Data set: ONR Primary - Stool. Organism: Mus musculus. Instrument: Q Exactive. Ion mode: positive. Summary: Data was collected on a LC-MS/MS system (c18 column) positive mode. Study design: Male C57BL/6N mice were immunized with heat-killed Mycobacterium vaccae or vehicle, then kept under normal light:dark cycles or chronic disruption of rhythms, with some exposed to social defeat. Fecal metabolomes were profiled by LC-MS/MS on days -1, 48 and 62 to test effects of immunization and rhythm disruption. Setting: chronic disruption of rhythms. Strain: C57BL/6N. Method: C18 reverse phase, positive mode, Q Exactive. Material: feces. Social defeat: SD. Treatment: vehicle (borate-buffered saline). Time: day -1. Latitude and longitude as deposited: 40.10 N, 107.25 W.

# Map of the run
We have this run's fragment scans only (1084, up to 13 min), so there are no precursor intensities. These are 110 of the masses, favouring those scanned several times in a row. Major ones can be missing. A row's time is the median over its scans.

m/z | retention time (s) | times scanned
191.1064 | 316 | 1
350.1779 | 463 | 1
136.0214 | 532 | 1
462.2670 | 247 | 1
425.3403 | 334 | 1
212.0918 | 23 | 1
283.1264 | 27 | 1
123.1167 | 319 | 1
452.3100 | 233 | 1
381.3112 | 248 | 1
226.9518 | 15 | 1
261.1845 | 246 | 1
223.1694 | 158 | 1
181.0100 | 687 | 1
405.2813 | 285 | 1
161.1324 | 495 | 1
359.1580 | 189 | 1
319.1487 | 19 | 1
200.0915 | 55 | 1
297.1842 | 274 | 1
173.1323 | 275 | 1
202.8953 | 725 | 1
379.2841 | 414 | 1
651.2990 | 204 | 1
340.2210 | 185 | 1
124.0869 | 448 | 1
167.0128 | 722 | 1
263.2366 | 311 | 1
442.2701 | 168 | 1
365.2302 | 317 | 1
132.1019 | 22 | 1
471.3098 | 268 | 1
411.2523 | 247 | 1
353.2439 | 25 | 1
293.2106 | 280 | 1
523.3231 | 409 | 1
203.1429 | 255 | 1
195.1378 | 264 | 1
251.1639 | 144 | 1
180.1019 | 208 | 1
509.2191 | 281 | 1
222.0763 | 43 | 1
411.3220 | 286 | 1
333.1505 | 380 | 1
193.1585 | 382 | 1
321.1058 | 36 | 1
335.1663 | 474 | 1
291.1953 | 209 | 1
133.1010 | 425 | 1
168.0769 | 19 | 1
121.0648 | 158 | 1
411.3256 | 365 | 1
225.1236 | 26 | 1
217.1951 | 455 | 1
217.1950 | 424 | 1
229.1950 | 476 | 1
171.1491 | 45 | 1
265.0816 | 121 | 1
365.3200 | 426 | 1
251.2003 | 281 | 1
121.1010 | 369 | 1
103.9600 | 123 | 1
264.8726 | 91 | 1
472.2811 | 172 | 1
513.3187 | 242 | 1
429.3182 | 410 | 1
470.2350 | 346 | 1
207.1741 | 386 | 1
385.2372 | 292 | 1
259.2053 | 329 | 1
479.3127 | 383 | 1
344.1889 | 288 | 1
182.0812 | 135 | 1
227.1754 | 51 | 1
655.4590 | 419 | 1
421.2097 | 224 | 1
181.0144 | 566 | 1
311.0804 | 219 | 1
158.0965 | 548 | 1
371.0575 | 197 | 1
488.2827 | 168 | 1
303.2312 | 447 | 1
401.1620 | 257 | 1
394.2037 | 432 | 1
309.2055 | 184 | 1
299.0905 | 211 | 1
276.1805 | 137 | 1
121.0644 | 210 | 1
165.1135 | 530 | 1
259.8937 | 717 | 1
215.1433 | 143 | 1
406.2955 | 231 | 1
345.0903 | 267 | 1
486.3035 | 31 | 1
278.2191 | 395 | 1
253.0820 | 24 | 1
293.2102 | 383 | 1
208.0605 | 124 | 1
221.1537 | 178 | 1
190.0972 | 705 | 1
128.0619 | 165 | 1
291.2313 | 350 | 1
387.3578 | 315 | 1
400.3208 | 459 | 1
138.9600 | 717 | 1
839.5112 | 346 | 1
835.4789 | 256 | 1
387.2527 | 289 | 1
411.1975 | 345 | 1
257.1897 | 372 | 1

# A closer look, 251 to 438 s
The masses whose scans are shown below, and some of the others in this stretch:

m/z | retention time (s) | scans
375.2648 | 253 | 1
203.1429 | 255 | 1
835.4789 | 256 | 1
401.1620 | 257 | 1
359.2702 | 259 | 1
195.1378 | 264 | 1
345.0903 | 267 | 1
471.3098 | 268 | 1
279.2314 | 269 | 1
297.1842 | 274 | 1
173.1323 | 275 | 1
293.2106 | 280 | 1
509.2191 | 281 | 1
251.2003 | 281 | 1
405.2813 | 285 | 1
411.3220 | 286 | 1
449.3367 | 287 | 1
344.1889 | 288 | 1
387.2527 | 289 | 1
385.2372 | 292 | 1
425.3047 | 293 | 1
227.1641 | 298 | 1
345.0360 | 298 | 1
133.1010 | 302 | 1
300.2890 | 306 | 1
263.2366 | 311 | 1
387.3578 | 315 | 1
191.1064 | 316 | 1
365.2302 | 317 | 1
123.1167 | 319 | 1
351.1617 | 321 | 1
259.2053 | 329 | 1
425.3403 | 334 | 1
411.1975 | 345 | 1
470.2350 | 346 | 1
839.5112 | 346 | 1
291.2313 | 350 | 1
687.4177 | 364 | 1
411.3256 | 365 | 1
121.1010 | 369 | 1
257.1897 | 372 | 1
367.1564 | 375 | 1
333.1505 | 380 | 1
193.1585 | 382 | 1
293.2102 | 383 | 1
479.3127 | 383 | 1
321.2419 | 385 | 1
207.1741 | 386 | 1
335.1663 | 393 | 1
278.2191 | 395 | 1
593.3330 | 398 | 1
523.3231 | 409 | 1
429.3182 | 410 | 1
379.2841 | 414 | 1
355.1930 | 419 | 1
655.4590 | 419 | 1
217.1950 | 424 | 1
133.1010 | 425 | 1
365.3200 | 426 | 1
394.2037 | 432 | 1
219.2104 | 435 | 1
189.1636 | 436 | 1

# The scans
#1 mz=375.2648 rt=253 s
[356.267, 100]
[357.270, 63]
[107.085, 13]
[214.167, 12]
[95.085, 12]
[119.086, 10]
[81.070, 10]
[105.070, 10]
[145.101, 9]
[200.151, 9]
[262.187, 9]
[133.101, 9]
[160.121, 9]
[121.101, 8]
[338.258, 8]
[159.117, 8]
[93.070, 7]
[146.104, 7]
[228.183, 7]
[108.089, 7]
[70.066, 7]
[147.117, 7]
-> Best ion formula, uncertain: C22H35N2O3+. This ion alone may not settle the call. Much of the strong signal is not assigned to this ion.

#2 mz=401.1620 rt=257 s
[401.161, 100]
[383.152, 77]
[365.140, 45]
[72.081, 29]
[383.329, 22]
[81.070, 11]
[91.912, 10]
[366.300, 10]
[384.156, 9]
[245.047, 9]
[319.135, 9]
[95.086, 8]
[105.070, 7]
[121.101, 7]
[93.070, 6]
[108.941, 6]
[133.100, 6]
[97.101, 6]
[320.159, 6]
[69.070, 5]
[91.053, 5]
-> Formula C20H21FN4O4 ([M+H]+), rings plus double bonds: 12. No structure assigned.
Peak formulas, by exact mass: 401.161 C20H22FN4O4+ (precursor) | 383.152 C20H20FN4O3+ (H2O lost) | 365.140 C20H18FN4O2+ (2 H2O lost) | 245.047 C11H6FN4O2+ (C9H16O2 lost) | 133.100 C10H13+ | 121.101 C9H13+ | 105.070 C8H9+ | 97.101 C7H13+ | 95.086 C7H11+ | 93.070 C7H9+ | 91.053 C7H7+ | 81.070 C6H9+ | 72.081 C4H10N+ | 69.070 C5H9+

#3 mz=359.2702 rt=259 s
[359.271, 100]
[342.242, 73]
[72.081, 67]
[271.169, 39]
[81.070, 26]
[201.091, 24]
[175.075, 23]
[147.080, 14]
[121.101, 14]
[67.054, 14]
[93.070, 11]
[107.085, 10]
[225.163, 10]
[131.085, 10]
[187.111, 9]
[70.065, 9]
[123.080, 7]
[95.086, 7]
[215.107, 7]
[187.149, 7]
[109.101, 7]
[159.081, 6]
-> Best ion formula, uncertain: C22H35N2O2+. Estimated probability 0.76.
Peak formulas, by exact mass: 359.271 C22H35N2O2+ (precursor) | 342.242 C22H32NO2+ (NH3 lost) | 271.169 C18H23O2+ (C4H12N2 lost) | 225.163 C17H21+ (C5H14N2O2 lost) | 215.107 C14H15O2+ (C8H20N2 lost) | 201.091 C13H13O2+ (C9H22N2 lost) | 187.149 C14H19+ (C8H16N2O2 lost) | 187.111 C13H15O+ (C9H20N2O lost) | 175.075 C11H11O2+ (C11H24N2 lost) | 159.081 C11H11O+ | 147.080 C10H11O+ | 131.085 C10H11+ | 123.080 C8H11O+ | 121.101 C9H13+ | 109.101 C8H13+ | 107.085 C8H11+ | 95.086 C7H11+ | 93.070 C7H9+ | 81.070 C6H9+ | 72.081 C4H10N+ | 70.065 C4H8N+ | 67.054 C5H7+

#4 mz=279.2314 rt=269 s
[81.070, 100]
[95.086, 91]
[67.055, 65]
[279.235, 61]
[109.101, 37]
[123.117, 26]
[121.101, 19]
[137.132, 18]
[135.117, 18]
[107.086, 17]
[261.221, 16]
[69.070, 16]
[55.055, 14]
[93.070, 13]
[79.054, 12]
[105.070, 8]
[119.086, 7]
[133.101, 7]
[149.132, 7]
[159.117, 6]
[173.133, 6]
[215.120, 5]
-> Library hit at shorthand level: FA 18:2;O | C18H32O3 | [M+H-H2O]+. The places of the oxygens and of any double bond are not determined. Compound class: fatty acid.
Peak formulas, by exact mass: 279.235 C18H31O2+ (precursor) | 261.221 C18H29O+ (H2O lost) | 149.132 C11H17+ (C7H14O2 lost) | 137.132 C10H17+ (C8H14O2 lost) | 135.117 C10H15+ (C8H16O2 lost) | 133.101 C10H13+ (C8H18O2 lost) | 123.117 C9H15+ (C9H16O2 lost) | 121.101 C9H13+ (C9H18O2 lost) | 119.086 C9H11+ (C9H20O2 lost) | 109.101 C8H13+ (C10H18O2 lost) | 107.086 C8H11+ (C10H20O2 lost) | 105.070 C8H9+ (C10H22O2 lost) | 95.086 C7H11+ (C11H20O2 lost) | 93.070 C7H9+ (C11H22O2 lost) | 81.070 C6H9+ (C12H22O2 lost) | 79.054 C6H7+ | 69.070 C5H9+ | 67.055 C5H7+ | 55.055 C4H7+

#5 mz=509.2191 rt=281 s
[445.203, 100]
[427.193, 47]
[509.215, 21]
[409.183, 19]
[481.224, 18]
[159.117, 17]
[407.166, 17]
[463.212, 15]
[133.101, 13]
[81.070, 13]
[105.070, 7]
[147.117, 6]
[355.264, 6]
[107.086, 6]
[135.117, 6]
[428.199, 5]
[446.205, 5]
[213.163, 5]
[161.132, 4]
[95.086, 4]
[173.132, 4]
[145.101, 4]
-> Precursor loses CO to 481.224, CH2O2 + H2O to 445.203. Small ions: 159.117 C12H15+, 147.117 C11H15+, 135.117 C10H15+, 133.101 C10H13+, 107.086 C8H11+, 105.070 C8H9+, 81.070 C6H9+. No confident formula. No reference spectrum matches.

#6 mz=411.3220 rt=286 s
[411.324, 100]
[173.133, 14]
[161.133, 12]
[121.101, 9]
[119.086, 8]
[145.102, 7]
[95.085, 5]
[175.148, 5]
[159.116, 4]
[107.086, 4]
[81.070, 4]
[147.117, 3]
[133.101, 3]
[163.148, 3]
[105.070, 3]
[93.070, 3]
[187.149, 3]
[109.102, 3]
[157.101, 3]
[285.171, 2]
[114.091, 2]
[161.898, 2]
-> Formula candidates: C23H43N2O4+ 0.51. Top candidate: [M+H]+ of C23H42N2O4. Assuming C23H43N2O4+: peaks explained: 187.149 C14H19+, 175.148 C13H19+, 173.133 C13H17+, 163.148 C12H19+, 161.133 C12H17+, 159.116 C12H15+, 157.101 C12H13+, 147.117 C11H15+, 133.101 C10H13+, 121.101 C9H13+, 119.086 C9H11+, 114.091 C6H12NO+, 109.102 C8H13+, 107.086 C8H11+, 105.070 C8H9+, 95.085 C7H11+, 93.070 C7H9+, 81.070 C6H9+. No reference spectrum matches.

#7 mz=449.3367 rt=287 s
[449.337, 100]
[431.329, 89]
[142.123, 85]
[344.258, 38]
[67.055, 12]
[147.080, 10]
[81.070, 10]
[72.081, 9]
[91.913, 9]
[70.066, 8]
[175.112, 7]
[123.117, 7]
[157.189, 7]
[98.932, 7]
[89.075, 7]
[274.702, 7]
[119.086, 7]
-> Composition C26H45N2O4+; not identified further. Estimated probability 0.98.
Peak formulas, by exact mass: 449.337 C26H45N2O4+ (precursor) | 344.258 C22H34NO2+ (C4H11NO2 lost) | 175.112 C12H15O+ | 147.080 C10H11O+ | 142.123 C8H16NO+ | 123.117 C9H15+ | 119.086 C9H11+ | 81.070 C6H9+ | 72.081 C4H10N+ | 70.066 C4H8N+ | 67.055 C5H7+

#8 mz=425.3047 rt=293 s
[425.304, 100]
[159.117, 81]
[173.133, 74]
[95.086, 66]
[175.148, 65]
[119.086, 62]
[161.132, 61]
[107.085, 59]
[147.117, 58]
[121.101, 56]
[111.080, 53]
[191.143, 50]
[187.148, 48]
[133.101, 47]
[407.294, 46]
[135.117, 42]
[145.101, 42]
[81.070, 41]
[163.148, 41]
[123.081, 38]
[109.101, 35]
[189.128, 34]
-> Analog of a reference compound (CC1(C(=O)O)CCC2(C)CCC3(C)C(=C2C1)CC(=O)C1C2(C)CCC(=O)C(C)(C)C2CCC13C); mass difference -44.0262, -C2H4O. (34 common, 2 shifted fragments) So [M+H]+ of C28H40O3. The link is tentative.
Peak formulas, by exact mass: 425.304 C28H41O3+ (precursor) | 407.294 C28H39O2+ (H2O lost) | 187.148 C14H19+ | 175.148 C13H19+ | 173.133 C13H17+ | 163.148 C12H19+ | 161.132 C12H17+ | 159.117 C12H15+ | 147.117 C11H15+ | 145.101 C11H13+ | 135.117 C10H15+ | 133.101 C10H13+ | 123.081 C8H11O+ | 121.101 C9H13+ | 119.086 C9H11+ | 109.101 C8H13+ | 107.085 C8H11+ | 95.086 C7H11+ | 81.070 C6H9+

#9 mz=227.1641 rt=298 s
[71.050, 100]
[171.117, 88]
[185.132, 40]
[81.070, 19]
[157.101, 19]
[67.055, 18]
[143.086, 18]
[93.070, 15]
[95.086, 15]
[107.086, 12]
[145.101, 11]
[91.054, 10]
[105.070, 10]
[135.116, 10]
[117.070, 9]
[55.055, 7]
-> Composition C13H23O3+; not identified further. Estimated probability 0.95.
Peak formulas, by exact mass: 157.101 C12H13+ | 145.101 C11H13+ | 143.086 C11H11+ | 135.116 C10H15+ (C3H8O3 lost) | 117.070 C9H9+ | 107.086 C8H11+ (C5H12O3 lost) | 105.070 C8H9+ | 95.086 C7H11+ (C6H12O3 lost) | 93.070 C7H9+ (C6H14O3 lost) | 91.054 C7H7+ | 81.070 C6H9+ (C7H14O3 lost) | 71.050 C4H7O+ (C9H16O2 lost) | 67.055 C5H7+ (C8H16O3 lost) | 55.055 C4H7+ (C9H16O3 lost)

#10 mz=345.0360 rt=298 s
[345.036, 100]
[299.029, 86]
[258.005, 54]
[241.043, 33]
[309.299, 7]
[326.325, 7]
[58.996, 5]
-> Likely formula C16H12N2O3S2 ([M+H]+, ion C16H13N2O3S2+). Estimated probability 0.98.
Structure candidates for C16H12N2O3S2 [M+H]+, most likely first: O=C(O)C1CSC(C2=NC3=CC(C=c4cc(O)ccc4=C3)S2)=N1 (0.12) | COc1ccc2c(ccc3nc(C4=NC(C(=O)O)CS4)sc32)c1 (in silico) (0.10) | O=C(O)C1CSC(c2cc(O)c3c(c2)Sc2ccccc2N3)=N1 (in silico) (0.03) | something else (0.75)
Peak formulas, by exact mass: 345.036 C16H13N2O3S2+ (precursor) | 258.005 C13H8NOS2+ (C3H5NO2 lost) | 241.043 C13H9N2OS+ (C3H4O2S lost) | 58.996 C2H3S+

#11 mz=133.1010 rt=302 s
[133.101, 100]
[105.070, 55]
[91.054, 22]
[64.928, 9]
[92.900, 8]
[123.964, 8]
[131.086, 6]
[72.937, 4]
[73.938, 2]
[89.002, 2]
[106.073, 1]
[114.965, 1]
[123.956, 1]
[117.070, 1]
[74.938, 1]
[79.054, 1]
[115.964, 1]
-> Composition C10H13+; not identified further. A better scan would help confirm this. Estimated probability 0.98.
Peak formulas, by exact mass: 133.101 C10H13+ (precursor) | 105.070 C8H9+ (C2H4 lost) | 91.054 C7H7+ (C3H6 lost)

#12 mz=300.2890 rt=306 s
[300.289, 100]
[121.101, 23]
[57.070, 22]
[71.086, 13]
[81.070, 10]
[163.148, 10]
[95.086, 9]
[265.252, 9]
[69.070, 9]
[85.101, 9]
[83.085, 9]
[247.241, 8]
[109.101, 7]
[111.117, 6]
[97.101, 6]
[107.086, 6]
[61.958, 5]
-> Composition C18H38NO2+; not identified further. Estimated probability 1.00. Class: Fatty Acyls.
Peak formulas, by exact mass: 300.289 C18H38NO2+ (precursor) | 265.252 C18H33O+ (H2O + NH3 lost) | 163.148 C12H19+ | 121.101 C9H13+ | 111.117 C8H15+ (C10H23NO2 lost) | 109.101 C8H13+ | 107.086 C8H11+ | 97.101 C7H13+ | 95.086 C7H11+ | 85.101 C6H13+ | 83.085 C6H11+ | 81.070 C6H9+ | 71.086 C5H11+ | 69.070 C5H9+ | 57.070 C4H9+

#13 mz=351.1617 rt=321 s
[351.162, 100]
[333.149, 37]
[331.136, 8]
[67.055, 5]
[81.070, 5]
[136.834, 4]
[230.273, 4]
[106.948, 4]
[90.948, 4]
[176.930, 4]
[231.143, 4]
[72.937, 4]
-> Small ions: 81.070 C6H9+, 67.055 C5H7+. No confident formula. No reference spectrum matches.

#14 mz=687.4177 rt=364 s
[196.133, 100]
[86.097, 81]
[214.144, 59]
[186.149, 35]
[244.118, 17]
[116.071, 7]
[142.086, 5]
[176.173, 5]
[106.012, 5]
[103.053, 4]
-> Likely formula C33H55N3O11 ([M+NH4]+, ion C33H59N4O11+). Estimated probability 0.93. Class: Peptidomimetics.
Structure candidates for C33H55N3O11 [M+NH4]+, most likely first: CC(C)C1OC(=O)C(C(C)C)N(C)C(=O)C(C(C)C)OC(=O)C(C(C)C(=O)O)N(C)C(=O)C(C(C)C)OC(=O)C(C(C)C)N(C)C1=O (in silico) (0.20) | CC(C)C1OC(=O)C(C(C)C)N(C)C(=O)C(C(C)C)OC(=O)C(C(C)C)N(C)C(=O)C(C(C)C(=O)O)OC(=O)C(C(C)C)N(C)C1=O (in silico) (0.03) | something else (0.77)
Peak formulas, by exact mass: 244.118 C11H18NO5+ | 214.144 C11H20NO3+ | 196.133 C11H18NO2+ | 186.149 C10H20NO2+ | 142.086 C7H12NO2+ | 116.071 C5H10NO2+ | 86.097 C5H12N+

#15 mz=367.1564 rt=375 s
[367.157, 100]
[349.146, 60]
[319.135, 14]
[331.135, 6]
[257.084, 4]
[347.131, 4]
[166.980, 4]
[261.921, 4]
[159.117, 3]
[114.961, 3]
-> Precursor loses H2O to 349.146, 2 H2O to 331.135. Formula candidates: C19H27O5S+ 0.35. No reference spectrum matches.

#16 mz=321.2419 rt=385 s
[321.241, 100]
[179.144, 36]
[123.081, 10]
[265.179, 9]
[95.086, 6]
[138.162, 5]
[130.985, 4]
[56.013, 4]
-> Composition C20H33O3+; not identified further. Estimated probability 1.00.
Peak formulas, by exact mass: 321.241 C20H33O3+ (precursor) | 265.179 C16H25O3+ (C4H8 lost) | 179.144 C12H19O+ (C8H14O2 lost) | 123.081 C8H11O+ (C12H22O2 lost) | 95.086 C7H11+

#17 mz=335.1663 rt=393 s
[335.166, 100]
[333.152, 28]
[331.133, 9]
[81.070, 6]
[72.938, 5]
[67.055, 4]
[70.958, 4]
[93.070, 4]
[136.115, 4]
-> Small ions: 93.070 C7H9+, 81.070 C6H9+, 67.055 C5H7+. No confident formula. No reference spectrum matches.

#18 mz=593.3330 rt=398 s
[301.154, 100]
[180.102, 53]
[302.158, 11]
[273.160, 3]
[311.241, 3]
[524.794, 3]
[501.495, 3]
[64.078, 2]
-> Composition C33H45N4O6+; not identified further. Estimated probability 1.00. Class: Tetrapyrroles and derivatives.
Peak formulas, by exact mass: 301.154 C17H21N2O3+ | 180.102 C10H14NO2+

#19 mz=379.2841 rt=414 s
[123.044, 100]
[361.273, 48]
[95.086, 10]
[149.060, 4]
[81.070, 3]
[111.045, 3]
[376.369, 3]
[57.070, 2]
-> Composition C23H39O4+; not identified further. Estimated probability 1.00.
Peak formulas, by exact mass: 361.273 C23H37O3+ (H2O lost) | 123.044 C7H7O2+ | 95.086 C7H11+

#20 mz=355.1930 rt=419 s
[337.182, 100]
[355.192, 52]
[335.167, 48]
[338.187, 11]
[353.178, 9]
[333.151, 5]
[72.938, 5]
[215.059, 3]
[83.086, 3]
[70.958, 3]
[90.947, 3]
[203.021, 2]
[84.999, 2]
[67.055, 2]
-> Precursor loses H2O to 337.182. Formula candidates: C19H31O4S+ 0.85. Top candidate: [M+H]+ of C19H30O4S. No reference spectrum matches.

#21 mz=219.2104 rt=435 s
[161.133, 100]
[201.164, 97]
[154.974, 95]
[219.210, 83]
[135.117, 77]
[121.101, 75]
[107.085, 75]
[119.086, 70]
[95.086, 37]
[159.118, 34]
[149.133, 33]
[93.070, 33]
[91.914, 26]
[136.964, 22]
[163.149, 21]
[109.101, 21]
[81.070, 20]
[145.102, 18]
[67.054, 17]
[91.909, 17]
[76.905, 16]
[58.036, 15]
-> Composition C16H27+; not identified further. Estimated probability 0.93.
Peak formulas, by exact mass: 219.210 C16H27+ (precursor) | 163.149 C12H19+ (C4H8 lost) | 161.133 C12H17+ (C4H10 lost) | 149.133 C11H17+ (C5H10 lost) | 135.117 C10H15+ (C6H12 lost) | 121.101 C9H13+ (C7H14 lost) | 119.086 C9H11+ (C7H16 lost) | 109.101 C8H13+ (C8H14 lost) | 107.085 C8H11+ (C8H16 lost) | 95.086 C7H11+ (C9H16 lost) | 93.070 C7H9+ (C9H18 lost) | 81.070 C6H9+ (C10H18 lost) | 67.054 C5H7+ (C11H20 lost)

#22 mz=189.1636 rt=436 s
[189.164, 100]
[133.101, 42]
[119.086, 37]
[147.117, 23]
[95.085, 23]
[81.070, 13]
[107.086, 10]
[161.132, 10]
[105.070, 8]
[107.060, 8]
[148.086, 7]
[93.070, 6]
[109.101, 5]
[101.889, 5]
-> Composition C14H21+; not identified further. Estimated probability 1.00.
Peak formulas, by exact mass: 189.164 C14H21+ (precursor) | 161.132 C12H17+ (C2H4 lost) | 147.117 C11H15+ (C3H6 lost) | 133.101 C10H13+ (C4H8 lost) | 119.086 C9H11+ (C5H10 lost) | 109.101 C8H13+ (C6H8 lost) | 107.086 C8H11+ (C6H10 lost) | 105.070 C8H9+ (C6H12 lost) | 95.085 C7H11+ (C7H10 lost) | 93.070 C7H9+ (C7H12 lost) | 81.070 C6H9+ (C8H12 lost)

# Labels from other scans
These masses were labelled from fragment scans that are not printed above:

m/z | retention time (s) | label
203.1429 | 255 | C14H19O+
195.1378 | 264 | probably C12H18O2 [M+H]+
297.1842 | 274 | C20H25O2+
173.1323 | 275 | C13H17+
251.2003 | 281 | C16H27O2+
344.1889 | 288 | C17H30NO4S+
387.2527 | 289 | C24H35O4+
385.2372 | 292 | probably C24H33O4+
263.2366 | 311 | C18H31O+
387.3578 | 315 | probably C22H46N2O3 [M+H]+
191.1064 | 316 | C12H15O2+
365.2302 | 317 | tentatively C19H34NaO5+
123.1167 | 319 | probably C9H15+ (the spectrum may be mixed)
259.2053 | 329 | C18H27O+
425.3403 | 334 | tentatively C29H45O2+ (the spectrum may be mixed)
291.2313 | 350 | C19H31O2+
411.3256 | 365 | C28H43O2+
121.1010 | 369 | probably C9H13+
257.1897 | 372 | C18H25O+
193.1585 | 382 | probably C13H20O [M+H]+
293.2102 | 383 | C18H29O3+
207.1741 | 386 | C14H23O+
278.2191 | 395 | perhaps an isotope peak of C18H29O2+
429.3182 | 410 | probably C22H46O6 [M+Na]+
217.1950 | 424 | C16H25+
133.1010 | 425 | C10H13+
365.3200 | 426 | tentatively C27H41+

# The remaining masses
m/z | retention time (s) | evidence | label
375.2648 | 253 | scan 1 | tentatively C22H35N2O3+ (the spectrum may be mixed)
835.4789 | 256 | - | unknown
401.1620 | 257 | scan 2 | probably C20H21FN4O4 [M+H]+
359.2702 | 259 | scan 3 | tentatively C22H35N2O2+
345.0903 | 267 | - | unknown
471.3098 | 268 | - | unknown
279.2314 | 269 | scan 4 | putatively FA 18:2;O, C18H32O3 [M+H-H2O]+
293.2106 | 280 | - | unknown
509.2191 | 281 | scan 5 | unknown
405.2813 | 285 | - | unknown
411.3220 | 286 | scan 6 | unknown
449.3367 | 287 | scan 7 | C26H45N2O4+
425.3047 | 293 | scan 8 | probably C28H40O3 [M+H]+
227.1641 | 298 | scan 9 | C13H23O3+
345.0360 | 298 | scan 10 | probably C16H12N2O3S2 [M+H]+
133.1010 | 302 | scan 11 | probably C10H13+
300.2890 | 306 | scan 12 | C18H38NO2+
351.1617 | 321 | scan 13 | unknown
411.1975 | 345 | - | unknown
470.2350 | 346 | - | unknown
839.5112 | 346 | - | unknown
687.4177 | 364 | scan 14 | probably C33H55N3O11 [M+NH4]+
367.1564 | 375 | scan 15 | unknown
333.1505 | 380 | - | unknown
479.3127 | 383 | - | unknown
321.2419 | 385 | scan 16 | C20H33O3+
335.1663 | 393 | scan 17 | unknown
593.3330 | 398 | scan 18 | C33H45N4O6+
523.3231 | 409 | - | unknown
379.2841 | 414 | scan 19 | C23H39O4+
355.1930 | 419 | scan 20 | unknown
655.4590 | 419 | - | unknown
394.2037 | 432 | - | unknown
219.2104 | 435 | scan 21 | C16H27+
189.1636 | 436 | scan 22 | C14H21+